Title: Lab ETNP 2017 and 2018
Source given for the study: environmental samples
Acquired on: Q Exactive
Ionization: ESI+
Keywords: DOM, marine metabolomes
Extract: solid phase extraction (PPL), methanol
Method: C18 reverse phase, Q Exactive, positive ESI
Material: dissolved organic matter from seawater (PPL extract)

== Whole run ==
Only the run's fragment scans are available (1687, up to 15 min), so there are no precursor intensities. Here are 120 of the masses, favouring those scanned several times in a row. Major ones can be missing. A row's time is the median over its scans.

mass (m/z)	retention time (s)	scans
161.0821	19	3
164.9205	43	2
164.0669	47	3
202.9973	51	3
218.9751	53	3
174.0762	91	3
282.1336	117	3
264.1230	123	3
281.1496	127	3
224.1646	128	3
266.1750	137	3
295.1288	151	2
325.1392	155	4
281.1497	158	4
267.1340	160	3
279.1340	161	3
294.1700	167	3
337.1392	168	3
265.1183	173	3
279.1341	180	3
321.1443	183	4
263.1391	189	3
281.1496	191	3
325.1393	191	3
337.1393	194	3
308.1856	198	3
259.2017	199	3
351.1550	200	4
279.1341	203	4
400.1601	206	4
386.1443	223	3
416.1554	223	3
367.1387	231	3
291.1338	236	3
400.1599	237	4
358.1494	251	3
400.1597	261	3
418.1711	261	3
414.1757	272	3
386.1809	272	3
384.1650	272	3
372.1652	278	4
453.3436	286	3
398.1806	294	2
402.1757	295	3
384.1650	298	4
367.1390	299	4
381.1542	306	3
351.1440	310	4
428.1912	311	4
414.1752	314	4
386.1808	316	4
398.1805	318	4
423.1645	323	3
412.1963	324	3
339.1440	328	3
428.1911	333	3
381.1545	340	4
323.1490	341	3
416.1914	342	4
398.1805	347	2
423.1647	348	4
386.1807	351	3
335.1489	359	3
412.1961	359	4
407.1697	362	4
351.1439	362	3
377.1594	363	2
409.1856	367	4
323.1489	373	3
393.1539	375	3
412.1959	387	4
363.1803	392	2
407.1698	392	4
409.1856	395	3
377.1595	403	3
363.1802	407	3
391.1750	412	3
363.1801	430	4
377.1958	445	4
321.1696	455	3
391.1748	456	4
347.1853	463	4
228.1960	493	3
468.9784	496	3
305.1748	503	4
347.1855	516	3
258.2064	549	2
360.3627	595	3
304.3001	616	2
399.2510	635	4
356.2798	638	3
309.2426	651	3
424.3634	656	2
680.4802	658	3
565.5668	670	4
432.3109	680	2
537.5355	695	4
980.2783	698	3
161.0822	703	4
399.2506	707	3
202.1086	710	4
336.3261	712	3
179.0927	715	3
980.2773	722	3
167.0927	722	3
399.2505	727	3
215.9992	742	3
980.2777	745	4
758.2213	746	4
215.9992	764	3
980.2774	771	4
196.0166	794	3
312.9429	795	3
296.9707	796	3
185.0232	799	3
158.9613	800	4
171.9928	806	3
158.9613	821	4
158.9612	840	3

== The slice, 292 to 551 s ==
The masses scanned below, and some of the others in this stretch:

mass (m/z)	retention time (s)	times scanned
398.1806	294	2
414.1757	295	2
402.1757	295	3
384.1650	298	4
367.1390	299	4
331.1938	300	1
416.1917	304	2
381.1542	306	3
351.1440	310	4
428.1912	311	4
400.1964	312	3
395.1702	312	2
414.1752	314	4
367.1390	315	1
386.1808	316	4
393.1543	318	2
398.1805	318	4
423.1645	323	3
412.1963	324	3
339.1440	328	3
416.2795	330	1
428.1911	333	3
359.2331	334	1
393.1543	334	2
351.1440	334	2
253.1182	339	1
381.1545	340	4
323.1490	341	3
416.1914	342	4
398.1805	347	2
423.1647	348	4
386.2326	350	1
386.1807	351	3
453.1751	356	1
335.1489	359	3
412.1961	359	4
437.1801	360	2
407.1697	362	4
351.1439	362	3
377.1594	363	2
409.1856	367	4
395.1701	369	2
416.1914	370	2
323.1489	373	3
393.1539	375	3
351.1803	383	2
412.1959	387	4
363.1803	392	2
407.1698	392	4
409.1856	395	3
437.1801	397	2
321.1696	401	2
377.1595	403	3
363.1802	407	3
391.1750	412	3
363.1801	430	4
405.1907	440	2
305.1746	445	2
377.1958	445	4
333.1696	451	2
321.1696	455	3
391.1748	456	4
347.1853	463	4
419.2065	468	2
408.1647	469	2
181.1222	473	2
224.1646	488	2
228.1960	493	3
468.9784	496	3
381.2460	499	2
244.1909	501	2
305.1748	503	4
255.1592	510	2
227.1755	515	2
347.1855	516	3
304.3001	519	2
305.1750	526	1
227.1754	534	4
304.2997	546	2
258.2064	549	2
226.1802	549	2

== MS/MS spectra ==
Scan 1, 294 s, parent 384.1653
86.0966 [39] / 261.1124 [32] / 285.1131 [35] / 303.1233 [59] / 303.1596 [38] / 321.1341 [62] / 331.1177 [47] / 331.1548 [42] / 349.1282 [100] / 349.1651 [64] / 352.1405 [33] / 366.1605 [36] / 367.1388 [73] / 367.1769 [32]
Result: The ion is C18H26NO8+. Estimated probability 1.00.
Fragment ions: 367.1388 C18H23O8+ (loss of NH3); 349.1282 C18H21O7+ (loss of H2O + NH3); 331.1177 C18H19O6+ (loss of 2 H2O + NH3); 321.1341 C17H21O6+ (loss of CH5NO2); 303.1233 C17H19O5+; 285.1131 C17H17O4+; 261.1124 C15H17O4+

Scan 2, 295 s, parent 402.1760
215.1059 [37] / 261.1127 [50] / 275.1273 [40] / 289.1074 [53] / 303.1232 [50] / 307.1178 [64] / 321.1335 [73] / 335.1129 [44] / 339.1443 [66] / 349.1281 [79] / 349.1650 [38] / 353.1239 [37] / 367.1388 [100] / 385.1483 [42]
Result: Likely formula C18H24O9 ([M+NH4]+, ion C18H28NO9+). Estimated probability 0.97.
Fragment ions: 367.1388 C18H23O8+ (loss of H2O + NH3); 353.1239 C17H21O8+; 349.1281 C18H21O7+ (loss of 2 H2O + NH3); 339.1443 C17H23O7+ (loss of CH5NO2); 335.1129 C17H19O7+; 321.1335 C17H21O6+; 307.1178 C16H19O6+; 303.1232 C17H19O5+; 289.1074 C16H17O5+; 275.1273 C16H19O4+; 261.1127 C15H17O4+; 215.1059 C14H15O2+

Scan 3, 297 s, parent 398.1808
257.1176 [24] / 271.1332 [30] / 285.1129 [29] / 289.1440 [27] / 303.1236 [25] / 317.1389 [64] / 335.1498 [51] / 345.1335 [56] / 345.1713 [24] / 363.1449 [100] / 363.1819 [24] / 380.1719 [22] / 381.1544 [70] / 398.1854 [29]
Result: The ion is C19H28NO8+. Estimated probability 1.00.
Fragment ions: 398.1854 precursor; 381.1544 C19H25O8+ (loss of NH3); 380.1719 C19H26NO7+ (loss of H2O); 363.1449 C19H23O7+ (loss of H2O + NH3); 345.1335 C19H21O6+ (loss of 2 H2O + NH3); 335.1498 C18H23O6+ (loss of CH5NO2); 317.1389 C18H21O5+; 303.1236 C17H19O5+; 289.1440 C17H21O4+; 285.1129 C17H17O4+; 271.1332 C17H19O3+; 257.1176 C16H17O3+

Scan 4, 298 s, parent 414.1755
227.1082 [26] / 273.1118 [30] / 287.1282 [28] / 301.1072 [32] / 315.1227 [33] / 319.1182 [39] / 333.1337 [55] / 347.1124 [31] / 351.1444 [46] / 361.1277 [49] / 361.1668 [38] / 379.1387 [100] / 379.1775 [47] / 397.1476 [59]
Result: Likely formula C19H24O9 ([M+NH4]+, ion C19H28NO9+). Estimated probability 0.96.
Fragment ions: 379.1387 C19H23O8+ (loss of H2O + NH3); 361.1277 C19H21O7+ (loss of 2 H2O + NH3); 351.1444 C18H23O7+ (loss of CH5NO2); 347.1124 C18H19O7+; 333.1337 C18H21O6+; 319.1182 C17H19O6+; 315.1227 C18H19O5+; 301.1072 C17H17O5+; 287.1282 C17H19O4+; 273.1118 C16H17O4+

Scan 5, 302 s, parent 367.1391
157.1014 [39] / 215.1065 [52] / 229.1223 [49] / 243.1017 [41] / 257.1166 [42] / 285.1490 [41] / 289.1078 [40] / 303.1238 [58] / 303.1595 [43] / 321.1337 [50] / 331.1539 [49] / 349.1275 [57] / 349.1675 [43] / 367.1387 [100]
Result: Appears at about the same time as scan 2, and together they fit one molecule, C18H24O9, as [M+NH4]+ there and [M+H-H2O]+ here. That would make the ion C18H23O8+.
Fragment ions: 367.1387 precursor; 349.1275 C18H21O7+ (loss of H2O); 321.1337 C17H21O6+ (loss of CH2O2); 303.1238 C17H19O5+ (loss of CH2O2 + H2O); 289.1078 C16H17O5+ (loss of C2H6O3); 257.1166 C16H17O3+; 243.1017 C15H15O3+; 229.1223 C15H17O2+; 215.1065 C14H15O2+; 157.1014 C12H13+

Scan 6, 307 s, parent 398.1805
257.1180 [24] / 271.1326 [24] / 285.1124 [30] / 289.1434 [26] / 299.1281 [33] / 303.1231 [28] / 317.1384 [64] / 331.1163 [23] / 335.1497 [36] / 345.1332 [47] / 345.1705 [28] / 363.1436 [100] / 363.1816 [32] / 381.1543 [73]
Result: Likely formula C19H24O8 ([M+NH4]+, ion C19H28NO8+). Estimated probability 0.97.
Fragment ions: 381.1543 C19H25O8+ (loss of NH3); 363.1436 C19H23O7+ (loss of H2O + NH3); 345.1332 C19H21O6+ (loss of 2 H2O + NH3); 335.1497 C18H23O6+ (loss of CH5NO2); 317.1384 C18H21O5+; 303.1231 C17H19O5+; 299.1281 C18H19O4+; 289.1434 C17H21O4+; 285.1124 C17H17O4+; 271.1326 C17H19O3+; 257.1180 C16H17O3+

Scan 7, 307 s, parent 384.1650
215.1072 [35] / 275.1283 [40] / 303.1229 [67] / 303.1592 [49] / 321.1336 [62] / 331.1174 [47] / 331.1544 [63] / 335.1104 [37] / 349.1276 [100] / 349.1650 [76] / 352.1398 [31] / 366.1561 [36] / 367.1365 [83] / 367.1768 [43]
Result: The ion is C18H26NO8+. Estimated probability 1.00.
Fragment ions: 366.1561 C18H24NO7+ (loss of H2O); 352.1398 C17H22NO7+ (loss of CH4O); 349.1276 C18H21O7+ (loss of H2O + NH3); 331.1174 C18H19O6+ (loss of 2 H2O + NH3); 321.1336 C17H21O6+ (loss of CH5NO2); 303.1229 C17H19O5+; 275.1283 C16H19O4+; 215.1072 C14H15O2+

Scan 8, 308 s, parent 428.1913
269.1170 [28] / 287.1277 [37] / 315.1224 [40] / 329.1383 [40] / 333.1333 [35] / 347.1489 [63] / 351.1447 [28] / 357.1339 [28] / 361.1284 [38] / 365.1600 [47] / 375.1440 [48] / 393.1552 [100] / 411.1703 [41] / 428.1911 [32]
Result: Likely formula C20H26O9 ([M+NH4]+, ion C20H30NO9+). Estimated probability 0.96.
Fragment ions: 428.1911 precursor; 393.1552 C20H25O8+ (loss of H2O + NH3); 375.1440 C20H23O7+ (loss of 2 H2O + NH3); 365.1600 C19H25O7+ (loss of CH5NO2); 361.1284 C19H21O7+; 357.1339 C20H21O6+; 351.1447 C18H23O7+ (loss of C2H7NO2); 347.1489 C19H23O6+; 333.1333 C18H21O6+; 329.1383 C19H21O5+; 315.1224 C18H19O5+; 287.1277 C17H19O4+; 269.1170 C17H17O3+

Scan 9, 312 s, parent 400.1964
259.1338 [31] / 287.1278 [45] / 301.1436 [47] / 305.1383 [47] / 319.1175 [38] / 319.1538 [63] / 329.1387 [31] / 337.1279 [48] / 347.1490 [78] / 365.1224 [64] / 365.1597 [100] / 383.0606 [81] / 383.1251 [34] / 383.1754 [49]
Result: Likely formula C19H26O8 ([M+NH4]+, ion C19H30NO8+). Estimated probability 0.98.
Fragment ions: 365.1597 C19H25O7+ (loss of H2O + NH3); 347.1490 C19H23O6+ (loss of 2 H2O + NH3); 337.1279 C17H21O7+; 329.1387 C19H21O5+; 319.1538 C18H23O5+; 319.1175 C17H19O6+; 305.1383 C17H21O5+; 301.1436 C18H21O4+; 287.1278 C17H19O4+; 259.1338 C16H19O3+

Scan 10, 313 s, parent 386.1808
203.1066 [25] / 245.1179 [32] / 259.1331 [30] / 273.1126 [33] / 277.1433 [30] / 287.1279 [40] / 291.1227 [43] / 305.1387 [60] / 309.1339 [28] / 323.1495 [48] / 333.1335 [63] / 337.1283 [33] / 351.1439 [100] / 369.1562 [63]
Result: Likely formula C18H24O8 ([M+NH4]+, ion C18H28NO8+). Estimated probability 0.98.
Fragment ions: 351.1439 C18H23O7+ (loss of H2O + NH3); 337.1283 C17H21O7+; 333.1335 C18H21O6+ (loss of 2 H2O + NH3); 323.1495 C17H23O6+ (loss of CH5NO2); 309.1339 C16H21O6+ (loss of C2H7NO2); 305.1387 C17H21O5+; 291.1227 C16H19O5+; 287.1279 C17H19O4+; 277.1433 C16H21O4+; 273.1126 C16H17O4+; 259.1331 C16H19O3+; 245.1179 C15H17O3+; 203.1066 C13H15O2+

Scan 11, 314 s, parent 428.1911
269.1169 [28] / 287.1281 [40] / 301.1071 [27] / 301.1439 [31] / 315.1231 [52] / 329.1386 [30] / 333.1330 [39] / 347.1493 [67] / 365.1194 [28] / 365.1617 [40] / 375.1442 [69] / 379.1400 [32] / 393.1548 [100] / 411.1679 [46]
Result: Likely formula C20H26O9 ([M+NH4]+, ion C20H30NO9+). Estimated probability 0.97.
Fragment ions: 393.1548 C20H25O8+ (loss of H2O + NH3); 379.1400 C19H23O8+; 375.1442 C20H23O7+ (loss of 2 H2O + NH3); 347.1493 C19H23O6+; 333.1330 C18H21O6+; 329.1386 C19H21O5+; 315.1231 C18H19O5+; 301.1439 C18H21O4+; 301.1071 C17H17O5+; 287.1281 C17H19O4+; 269.1169 C17H17O3+

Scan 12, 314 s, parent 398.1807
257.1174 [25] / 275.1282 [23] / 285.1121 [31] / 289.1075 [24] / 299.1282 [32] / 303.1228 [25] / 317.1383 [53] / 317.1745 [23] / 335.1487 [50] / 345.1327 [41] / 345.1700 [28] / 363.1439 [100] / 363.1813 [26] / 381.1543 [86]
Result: Likely formula C19H24O8 ([M+NH4]+, ion C19H28NO8+). Estimated probability 0.96.
Fragment ions: 381.1543 C19H25O8+ (loss of NH3); 363.1439 C19H23O7+ (loss of H2O + NH3); 345.1327 C19H21O6+ (loss of 2 H2O + NH3); 335.1487 C18H23O6+ (loss of CH5NO2); 317.1383 C18H21O5+; 303.1228 C17H19O5+; 299.1282 C18H19O4+; 289.1075 C16H17O5+; 285.1121 C17H17O4+; 275.1282 C16H19O4+; 257.1174 C16H17O3+

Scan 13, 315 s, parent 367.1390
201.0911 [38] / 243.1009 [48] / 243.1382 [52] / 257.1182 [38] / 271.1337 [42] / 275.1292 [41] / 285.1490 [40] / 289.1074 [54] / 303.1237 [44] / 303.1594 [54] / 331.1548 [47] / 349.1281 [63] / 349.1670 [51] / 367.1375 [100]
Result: Best ion formula, uncertain: C18H23O8+. Estimated probability 0.88.
Fragment ions: 367.1375 precursor; 349.1281 C18H21O7+ (loss of H2O); 303.1237 C17H19O5+ (loss of CH2O2 + H2O); 289.1074 C16H17O5+ (loss of C2H6O3); 271.1337 C17H19O3+ (loss of CH4O5); 257.1182 C16H17O3+; 243.1382 C16H19O2+; 243.1009 C15H15O3+; 201.0911 C13H13O2+

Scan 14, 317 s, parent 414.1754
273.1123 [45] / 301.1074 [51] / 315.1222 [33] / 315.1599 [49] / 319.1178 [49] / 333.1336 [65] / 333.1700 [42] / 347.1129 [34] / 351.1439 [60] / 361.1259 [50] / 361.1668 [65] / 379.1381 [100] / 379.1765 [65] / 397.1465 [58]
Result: Likely formula C19H24O9 ([M+NH4]+, ion C19H28NO9+). Estimated probability 0.98.
Fragment ions: 379.1381 C19H23O8+ (loss of H2O + NH3); 351.1439 C18H23O7+ (loss of CH5NO2); 347.1129 C18H19O7+; 333.1336 C18H21O6+; 319.1178 C17H19O6+; 315.1222 C18H19O5+; 301.1074 C17H17O5+; 273.1123 C16H17O4+

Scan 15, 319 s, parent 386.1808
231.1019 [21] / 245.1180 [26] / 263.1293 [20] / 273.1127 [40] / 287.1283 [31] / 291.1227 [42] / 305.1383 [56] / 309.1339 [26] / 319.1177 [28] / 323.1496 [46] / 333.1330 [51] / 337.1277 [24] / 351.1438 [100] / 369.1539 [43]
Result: Likely formula C18H24O8 ([M+NH4]+, ion C18H28NO8+). Estimated probability 0.97.
Fragment ions: 369.1539 C18H25O8+ (loss of NH3); 351.1438 C18H23O7+ (loss of H2O + NH3); 337.1277 C17H21O7+; 333.1330 C18H21O6+ (loss of 2 H2O + NH3); 323.1496 C17H23O6+ (loss of CH5NO2); 319.1177 C17H19O6+; 309.1339 C16H21O6+ (loss of C2H7NO2); 305.1383 C17H21O5+; 291.1227 C16H19O5+; 287.1283 C17H19O4+; 273.1127 C16H17O4+; 245.1180 C15H17O3+

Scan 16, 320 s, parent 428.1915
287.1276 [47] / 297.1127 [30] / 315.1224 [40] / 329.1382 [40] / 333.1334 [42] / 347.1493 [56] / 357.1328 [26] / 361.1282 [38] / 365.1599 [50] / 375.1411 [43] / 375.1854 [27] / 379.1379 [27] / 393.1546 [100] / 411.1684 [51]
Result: Likely formula C20H26O9 ([M+NH4]+, ion C20H30NO9+). Estimated probability 0.97.
Fragment ions: 393.1546 C20H25O8+ (loss of H2O + NH3); 379.1379 C19H23O8+; 365.1599 C19H25O7+ (loss of CH5NO2); 361.1282 C19H21O7+; 357.1328 C20H21O6+; 347.1493 C19H23O6+; 333.1334 C18H21O6+; 329.1382 C19H21O5+; 315.1224 C18H19O5+; 297.1127 C18H17O4+; 287.1276 C17H19O4+

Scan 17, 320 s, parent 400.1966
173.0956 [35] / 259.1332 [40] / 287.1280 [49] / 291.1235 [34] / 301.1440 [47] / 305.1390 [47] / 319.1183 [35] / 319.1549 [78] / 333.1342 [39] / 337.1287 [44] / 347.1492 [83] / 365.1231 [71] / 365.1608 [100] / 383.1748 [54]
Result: Likely formula C19H26O8 ([M+NH4]+, ion C19H30NO8+). Estimated probability 0.94.
Fragment ions: 365.1608 C19H25O7+ (loss of H2O + NH3); 347.1492 C19H23O6+ (loss of 2 H2O + NH3); 337.1287 C17H21O7+; 333.1342 C18H21O6+; 319.1549 C18H23O5+; 319.1183 C17H19O6+; 305.1390 C17H21O5+; 301.1440 C18H21O4+; 291.1235 C16H19O5+; 287.1280 C17H19O4+; 259.1332 C16H19O3+; 173.0956 C12H13O+

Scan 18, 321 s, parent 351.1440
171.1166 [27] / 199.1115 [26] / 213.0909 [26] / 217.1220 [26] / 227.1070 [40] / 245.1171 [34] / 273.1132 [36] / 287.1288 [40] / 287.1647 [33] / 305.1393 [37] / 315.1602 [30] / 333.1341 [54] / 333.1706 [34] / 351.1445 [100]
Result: The ion is C18H23O7+. Estimated probability 1.00.
Fragment ions: 351.1445 precursor; 333.1341 C18H21O6+ (loss of H2O); 305.1393 C17H21O5+ (loss of CH2O2); 287.1288 C17H19O4+ (loss of CH2O2 + H2O); 273.1132 C16H17O4+ (loss of C2H6O3); 245.1171 C15H17O3+; 227.1070 C15H15O2+; 217.1220 C14H17O2+; 213.0909 C14H13O2+; 199.1115 C14H15O+; 171.1166 C13H15+

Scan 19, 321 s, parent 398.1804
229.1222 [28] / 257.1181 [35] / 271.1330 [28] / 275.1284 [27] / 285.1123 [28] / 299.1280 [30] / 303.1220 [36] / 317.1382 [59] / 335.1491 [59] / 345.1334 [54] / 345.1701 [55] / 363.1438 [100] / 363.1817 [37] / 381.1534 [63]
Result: Likely formula C19H24O8 ([M+NH4]+, ion C19H28NO8+). Estimated probability 0.96.
Fragment ions: 381.1534 C19H25O8+ (loss of NH3); 363.1438 C19H23O7+ (loss of H2O + NH3); 345.1334 C19H21O6+ (loss of 2 H2O + NH3); 335.1491 C18H23O6+ (loss of CH5NO2); 317.1382 C18H21O5+; 303.1220 C17H19O5+; 299.1280 C18H19O4+; 285.1123 C17H17O4+; 275.1284 C16H19O4+; 271.1330 C17H19O3+; 257.1181 C16H17O3+; 229.1222 C15H17O2+

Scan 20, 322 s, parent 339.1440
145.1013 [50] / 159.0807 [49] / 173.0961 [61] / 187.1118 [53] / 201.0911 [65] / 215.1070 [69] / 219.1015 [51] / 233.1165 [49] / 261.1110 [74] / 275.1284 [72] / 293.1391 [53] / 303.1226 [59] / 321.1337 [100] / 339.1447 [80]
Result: Likely formula C17H22O7 ([M+H]+, ion C17H23O7+). Estimated probability 0.96.
Fragment ions: 339.1447 precursor; 321.1337 C17H21O6+ (loss of H2O); 303.1226 C17H19O5+ (loss of 2 H2O); 293.1391 C16H21O5+ (loss of CH2O2); 275.1284 C16H19O4+ (loss of CH2O2 + H2O); 233.1165 C14H17O3+; 219.1015 C13H15O3+; 215.1070 C14H15O2+; 201.0911 C13H13O2+; 187.1118 C13H15O+; 173.0961 C12H13O+; 159.0807 C11H11O+; 145.1013 C11H13+

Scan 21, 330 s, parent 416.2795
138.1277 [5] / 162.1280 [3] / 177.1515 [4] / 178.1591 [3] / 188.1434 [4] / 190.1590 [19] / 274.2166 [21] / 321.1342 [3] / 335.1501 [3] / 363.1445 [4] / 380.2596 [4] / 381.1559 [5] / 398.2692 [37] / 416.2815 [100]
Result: Likely formula C25H37NO4 ([M+H]+, ion C25H38NO4+). Estimated probability 0.78.
Fragment ions: 416.2815 precursor; 398.2692 C25H36NO3+ (loss of H2O); 380.2596 C25H34NO2+ (loss of 2 H2O); 274.2166 C18H28NO+; 190.1590 C13H20N+; 188.1434 C13H18N+; 178.1591 C12H20N+; 177.1515 C12H19N+•; 162.1280 C11H16N+; 138.1277 C9H16N+
Chance of each structure for C25H37NO4 [M+H]+: Phomacin C, CC1=CC2C=C(C)C(C)C3C(CC(C)C)NC(=O)C23C(=O)C=CC(O)CC(CO)C1, p=0.09; Cytochrysin B, CC1=CC2C=C(C)C(C)C3C(CC(C)C)NC(=O)C23OC(=O)C=CC(O)CC(C)C1, p=0.04; other, p=0.87

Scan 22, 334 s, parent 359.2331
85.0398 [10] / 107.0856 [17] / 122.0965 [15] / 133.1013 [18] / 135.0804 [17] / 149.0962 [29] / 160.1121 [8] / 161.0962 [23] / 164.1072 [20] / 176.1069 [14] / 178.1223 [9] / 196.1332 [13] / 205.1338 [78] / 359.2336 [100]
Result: The ion is C21H31N2O3+. Estimated probability 0.93.
Fragment ions: 359.2336 precursor; 205.1338 C12H17N2O+; 196.1332 C11H18NO2+; 178.1223 C11H16NO+; 176.1069 C11H14NO+; 164.1072 C10H14NO+; 161.0962 C11H13O+; 160.1121 C11H14N+; 149.0962 C10H13O+; 135.0804 C9H11O+; 133.1013 C10H13+; 122.0965 C8H12N+; 107.0856 C8H11+; 85.0398 C3H5N2O+

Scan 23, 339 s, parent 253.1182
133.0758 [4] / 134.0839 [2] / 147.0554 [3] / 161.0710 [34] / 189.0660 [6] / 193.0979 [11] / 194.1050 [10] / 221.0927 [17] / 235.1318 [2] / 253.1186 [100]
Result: Likely formula C12H16N2O4 ([M+H]+, ion C12H17N2O4+). Estimated probability 0.99.
Fragment ions: 253.1186 precursor; 221.0927 C11H13N2O3+ (loss of CH4O); 194.1050 C10H14N2O2+•; 193.0979 C10H13N2O2+ (loss of C2H4O2); 189.0660 C10H9N2O2+; 161.0710 C9H9N2O+ (loss of C3H8O3); 147.0554 C8H7N2O+; 133.0758 C8H9N2+
Chance of each structure for C12H16N2O4 [M+H]+: methyl 3-[5-(3-methoxy-3-oxopropyl)pyrazin-2-yl]propanoate, COC(=O)CCc1cnc(CCC(=O)OC)cn1, p=0.11; other, p=0.89

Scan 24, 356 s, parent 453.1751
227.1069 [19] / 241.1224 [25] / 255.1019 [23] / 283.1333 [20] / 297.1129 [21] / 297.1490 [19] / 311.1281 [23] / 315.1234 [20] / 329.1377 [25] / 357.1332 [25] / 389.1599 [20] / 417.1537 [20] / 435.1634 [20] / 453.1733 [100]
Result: Likely formula C22H28O10 ([M+H]+, ion C22H29O10+). Estimated probability 0.91.
Fragment ions: 453.1733 precursor; 417.1537 C22H25O8+ (loss of 2 H2O); 389.1599 C21H25O7+ (loss of CH2O2 + H2O); 357.1332 C20H21O6+; 329.1377 C19H21O5+; 315.1234 C18H19O5+; 311.1281 C19H19O4+; 297.1490 C19H21O3+; 283.1333 C18H19O3+; 255.1019 C16H15O3+; 241.1224 C16H17O2+; 227.1069 C15H15O2+
Chance of each structure for C22H28O10 [M+H]+: CC(=O)OC1C(C)C2(O)C(O)C(=O)OC3CC4C(C)=CC(=O)C(O)C4(C)C4C1(O)OCC342, p=0.08; COC(=O)C12OCC34C(CC5C(C)=C(OC)C(=O)CC5(C)C3C(O)C1O)OC(=O)C(O)C24 (in silico), p=0.08; CCOC(=O)C12OCC34C(CC5C(C)=C(O)C(=O)CC5(C)C3C(O)C1O)OC(=O)CC24O, p=0.06; CCOC1C(=O)OC2OC34C(=O)OC5CC(C(C)(C)C)C21C53C(O)C1OC(=O)C(C)C14O, p=0.04; other, p=0.74

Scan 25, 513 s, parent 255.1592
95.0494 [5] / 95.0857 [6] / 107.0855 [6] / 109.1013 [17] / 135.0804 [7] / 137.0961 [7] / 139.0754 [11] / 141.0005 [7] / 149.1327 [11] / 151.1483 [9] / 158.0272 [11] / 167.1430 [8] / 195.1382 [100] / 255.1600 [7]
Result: The ion is C14H23O4+. Estimated probability 0.99.
Fragment ions: 255.1600 precursor; 195.1382 C12H19O2+ (loss of C2H4O2); 167.1430 C11H19O+ (loss of C3H4O3); 151.1483 C11H19+; 149.1327 C11H17+; 139.0754 C8H11O2+; 137.0961 C9H13O+; 135.0804 C9H11O+; 109.1013 C8H13+; 107.0855 C8H11+; 95.0857 C7H11+; 95.0494 C6H7O+

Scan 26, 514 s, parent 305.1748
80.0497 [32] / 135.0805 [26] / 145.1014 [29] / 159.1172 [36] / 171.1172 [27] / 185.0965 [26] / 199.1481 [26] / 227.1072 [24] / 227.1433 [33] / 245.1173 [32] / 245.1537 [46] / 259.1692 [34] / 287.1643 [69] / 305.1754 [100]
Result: The ion is C18H25O4+. Estimated probability 1.00.
Fragment ions: 305.1754 precursor; 287.1643 C18H23O3+ (loss of H2O); 259.1692 C17H23O2+ (loss of CH2O2); 245.1537 C16H21O2+ (loss of C2H4O2); 245.1173 C15H17O3+ (loss of C3H8O); 227.1433 C16H19O+ (loss of C2H6O3); 227.1072 C15H15O2+; 199.1481 C15H19+; 185.0965 C13H13O+; 171.1172 C13H15+; 159.1172 C12H15+; 145.1014 C11H13+; 135.0805 C9H11O+

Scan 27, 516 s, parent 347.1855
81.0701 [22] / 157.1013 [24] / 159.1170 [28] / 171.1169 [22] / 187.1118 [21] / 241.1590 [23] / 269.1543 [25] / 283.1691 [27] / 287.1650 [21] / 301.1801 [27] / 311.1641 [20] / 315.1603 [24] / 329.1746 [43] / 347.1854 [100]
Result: The ion is C20H27O5+. Estimated probability 0.99.
Fragment ions: 347.1854 precursor; 329.1746 C20H25O4+ (loss of H2O); 315.1603 C19H23O4+ (loss of CH4O); 311.1641 C20H23O3+ (loss of 2 H2O); 301.1801 C19H25O3+ (loss of CH2O2); 287.1650 C18H23O3+ (loss of C2H4O2); 283.1691 C19H23O2+ (loss of CH2O2 + H2O); 269.1543 C18H21O2+ (loss of C2H6O3); 241.1590 C17H21O+; 187.1118 C13H15O+; 171.1169 C13H15+; 159.1170 C12H15+; 157.1013 C12H13+; 81.0701 C6H9+

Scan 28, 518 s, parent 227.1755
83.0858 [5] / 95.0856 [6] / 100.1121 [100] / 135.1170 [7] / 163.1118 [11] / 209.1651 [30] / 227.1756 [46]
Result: The ion is C12H23N2O2+. Estimated probability 1.00.
Fragment ions: 227.1756 precursor; 209.1651 C12H21N2O+ (loss of H2O); 163.1118 C11H15O+; 135.1170 C10H15+ (loss of C2H8N2O2); 100.1121 C6H14N+; 95.0856 C7H11+; 83.0858 C6H11+

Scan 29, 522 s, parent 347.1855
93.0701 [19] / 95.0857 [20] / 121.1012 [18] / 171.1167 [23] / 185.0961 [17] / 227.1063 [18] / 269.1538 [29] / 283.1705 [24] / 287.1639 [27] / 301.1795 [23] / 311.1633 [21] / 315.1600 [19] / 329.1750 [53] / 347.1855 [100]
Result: The ion is C20H27O5+. Estimated probability 1.00.
Fragment ions: 347.1855 precursor; 329.1750 C20H25O4+ (loss of H2O); 315.1600 C19H23O4+ (loss of CH4O); 301.1795 C19H25O3+ (loss of CH2O2); 287.1639 C18H23O3+ (loss of C2H4O2); 269.1538 C18H21O2+ (loss of C2H6O3); 227.1063 C15H15O2+; 185.0961 C13H13O+; 171.1167 C13H15+; 121.1012 C9H13+; 95.0857 C7H11+; 93.0701 C7H9+

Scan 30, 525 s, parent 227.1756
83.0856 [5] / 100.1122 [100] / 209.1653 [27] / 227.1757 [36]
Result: The ion is C12H23N2O2+. Estimated probability 1.00.
Fragment ions: 227.1757 precursor; 209.1653 C12H21N2O+ (loss of H2O); 100.1122 C6H14N+; 83.0856 C6H11+

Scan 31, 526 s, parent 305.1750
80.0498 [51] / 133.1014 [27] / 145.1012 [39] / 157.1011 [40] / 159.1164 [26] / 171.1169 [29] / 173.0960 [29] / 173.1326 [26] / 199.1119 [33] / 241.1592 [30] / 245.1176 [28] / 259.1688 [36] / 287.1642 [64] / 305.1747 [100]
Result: The ion is C18H25O4+. Estimated probability 1.00.
Fragment ions: 305.1747 precursor; 287.1642 C18H23O3+ (loss of H2O); 259.1688 C17H23O2+ (loss of CH2O2); 245.1176 C15H17O3+ (loss of C3H8O); 241.1592 C17H21O+ (loss of CH2O2 + H2O); 199.1119 C14H15O+; 173.1326 C13H17+; 173.0960 C12H13O+; 171.1169 C13H15+; 159.1164 C12H15+; 157.1011 C12H13+; 145.1012 C11H13+; 133.1014 C10H13+

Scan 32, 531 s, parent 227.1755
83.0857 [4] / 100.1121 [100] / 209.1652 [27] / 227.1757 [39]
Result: The ion is C12H23N2O2+. Estimated probability 1.00.
Fragment ions: 227.1757 precursor; 209.1652 C12H21N2O+ (loss of H2O); 100.1121 C6H14N+; 83.0857 C6H11+

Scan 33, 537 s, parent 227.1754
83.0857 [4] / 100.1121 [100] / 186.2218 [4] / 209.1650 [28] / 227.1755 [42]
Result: The ion is C12H23N2O2+. Estimated probability 1.00.
Fragment ions: 227.1755 precursor; 209.1650 C12H21N2O+ (loss of H2O); 100.1121 C6H14N+; 83.0857 C6H11+

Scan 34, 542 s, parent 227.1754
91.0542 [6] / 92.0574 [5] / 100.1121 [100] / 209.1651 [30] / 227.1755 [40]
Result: The ion is C12H23N2O2+. Estimated probability 1.00.
Fragment ions: 227.1755 precursor; 209.1651 C12H21N2O+ (loss of H2O); 100.1121 C6H14N+; 91.0542 C7H7+

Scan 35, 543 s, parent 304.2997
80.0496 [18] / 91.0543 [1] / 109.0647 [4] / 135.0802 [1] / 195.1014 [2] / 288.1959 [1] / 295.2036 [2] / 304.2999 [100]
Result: The ion is C21H38N+. Estimated probability 0.99. Class: Pyridines and derivatives.
Fragment ions: 304.2999 precursor; 91.0543 C7H7+; 80.0496 C5H6N+

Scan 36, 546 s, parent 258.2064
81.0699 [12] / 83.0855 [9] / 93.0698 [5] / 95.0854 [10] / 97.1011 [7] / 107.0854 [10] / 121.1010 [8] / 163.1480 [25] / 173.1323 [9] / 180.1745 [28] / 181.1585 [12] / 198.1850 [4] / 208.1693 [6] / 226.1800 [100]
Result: The ion is C14H28NO3+. Estimated probability 1.00. Class: Fatty Acyls.
Fragment ions: 226.1800 C13H24NO2+ (loss of CH4O); 208.1693 C13H22NO+; 198.1850 C12H24NO+ (loss of C2H4O2); 181.1585 C12H21O+ (loss of C2H7NO2); 180.1745 C12H22N+ (loss of C2H6O3); 173.1323 C13H17+; 163.1480 C12H19+; 121.1010 C9H13+; 107.0854 C8H11+; 97.1011 C7H13+; 95.0854 C7H11+; 93.0698 C7H9+; 83.0855 C6H11+; 81.0699 C6H9+

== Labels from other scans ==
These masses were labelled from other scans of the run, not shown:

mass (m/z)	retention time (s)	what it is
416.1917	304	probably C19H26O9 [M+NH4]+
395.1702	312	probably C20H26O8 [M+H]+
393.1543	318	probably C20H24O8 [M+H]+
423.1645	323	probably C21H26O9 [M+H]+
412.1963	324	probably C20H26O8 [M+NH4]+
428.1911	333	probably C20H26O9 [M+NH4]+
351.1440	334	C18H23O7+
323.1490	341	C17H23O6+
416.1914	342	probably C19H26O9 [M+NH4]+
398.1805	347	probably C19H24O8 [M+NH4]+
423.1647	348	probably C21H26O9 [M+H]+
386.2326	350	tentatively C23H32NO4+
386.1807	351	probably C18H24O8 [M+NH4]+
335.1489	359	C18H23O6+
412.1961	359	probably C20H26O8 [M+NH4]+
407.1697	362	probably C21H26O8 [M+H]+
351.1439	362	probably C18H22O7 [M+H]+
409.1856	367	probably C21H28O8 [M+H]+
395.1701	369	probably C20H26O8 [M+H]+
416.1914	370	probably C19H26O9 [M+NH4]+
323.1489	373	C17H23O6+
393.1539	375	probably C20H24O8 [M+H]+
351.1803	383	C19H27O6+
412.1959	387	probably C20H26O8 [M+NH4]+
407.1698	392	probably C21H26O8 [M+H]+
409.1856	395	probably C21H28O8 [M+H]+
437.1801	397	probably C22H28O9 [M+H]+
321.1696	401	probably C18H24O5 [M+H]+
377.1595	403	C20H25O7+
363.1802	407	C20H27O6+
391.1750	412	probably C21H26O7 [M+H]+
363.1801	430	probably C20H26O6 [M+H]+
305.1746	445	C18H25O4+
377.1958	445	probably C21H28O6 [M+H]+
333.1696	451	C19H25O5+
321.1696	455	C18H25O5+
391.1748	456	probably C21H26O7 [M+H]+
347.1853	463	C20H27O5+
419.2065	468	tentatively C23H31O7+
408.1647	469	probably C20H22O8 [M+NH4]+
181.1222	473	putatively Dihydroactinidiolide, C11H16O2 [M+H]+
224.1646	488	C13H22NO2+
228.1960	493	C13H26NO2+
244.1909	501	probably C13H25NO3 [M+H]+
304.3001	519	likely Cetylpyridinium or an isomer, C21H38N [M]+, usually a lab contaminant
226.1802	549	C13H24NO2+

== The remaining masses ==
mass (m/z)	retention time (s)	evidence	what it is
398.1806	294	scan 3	C19H28NO8+
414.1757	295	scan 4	probably C19H24O9 [M+NH4]+
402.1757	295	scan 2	probably C18H24O9 [M+NH4]+
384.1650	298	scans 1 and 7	C18H26NO8+
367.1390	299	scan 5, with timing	probably [M+H-H2O]+ of the molecule that gives 402.1757 (C18H24O9)
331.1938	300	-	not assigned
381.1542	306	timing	probably [M+H-H2O]+ of the molecule that gives 416.1917 (C19H26O9)
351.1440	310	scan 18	C18H23O7+
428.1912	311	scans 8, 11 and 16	probably C20H26O9 [M+NH4]+
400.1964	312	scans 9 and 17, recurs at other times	probably C19H26O8 [M+NH4]+ (perhaps background, or a peak's tail)
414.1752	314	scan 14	probably C19H24O9 [M+NH4]+
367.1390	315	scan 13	tentatively C18H23O8+
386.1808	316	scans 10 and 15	probably C18H24O8 [M+NH4]+
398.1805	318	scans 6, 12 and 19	probably C19H24O8 [M+NH4]+
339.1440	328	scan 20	probably C17H22O7 [M+H]+
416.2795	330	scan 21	probably C25H37NO4 [M+H]+
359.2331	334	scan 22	C21H31N2O3+
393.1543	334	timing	probably [M+H-H2O]+ of the molecule that gives 428.1911 (C20H26O9)
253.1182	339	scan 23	probably C12H16N2O4 [M+H]+
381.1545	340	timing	probably [M+H-H2O]+ of the molecule that gives 416.1914 (C19H26O9)
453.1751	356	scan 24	probably C22H28O10 [M+H]+
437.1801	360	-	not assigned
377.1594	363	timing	probably [M+H-H2O]+ of the molecule that gives 412.1961 (C20H26O8)
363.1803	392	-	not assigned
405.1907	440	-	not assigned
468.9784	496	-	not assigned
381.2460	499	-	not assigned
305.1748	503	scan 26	C18H25O4+
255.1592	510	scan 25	C14H23O4+
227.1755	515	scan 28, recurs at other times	C12H23N2O2+ (perhaps background, or a peak's tail)
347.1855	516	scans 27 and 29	C20H27O5+
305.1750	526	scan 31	C18H25O4+
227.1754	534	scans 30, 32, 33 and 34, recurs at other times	C12H23N2O2+ (perhaps background, or a peak's tail)
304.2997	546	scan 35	C21H38N+
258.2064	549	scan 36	C14H28NO3+

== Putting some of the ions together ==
- At 295 s, 2 masses probably come from one molecule, C18H24O9: 402.1757 [M+NH4]+ and 367.1390 [M+H-H2O]+.
- At 304 s, 2 masses probably come from one molecule, C19H26O9: 416.1917 [M+NH4]+ and 381.1542 [M+H-H2O]+.
- At 333 s, 2 masses probably come from one molecule, C20H26O9: 428.1911 [M+NH4]+ and 393.1543 [M+H-H2O]+.
- At 342 s, 2 masses probably come from one molecule, C19H26O9: 416.1914 [M+NH4]+ and 381.1545 [M+H-H2O]+.
- At 359 s, 2 masses probably come from one molecule, C20H26O8: 412.1961 [M+NH4]+ and 377.1594 [M+H-H2O]+.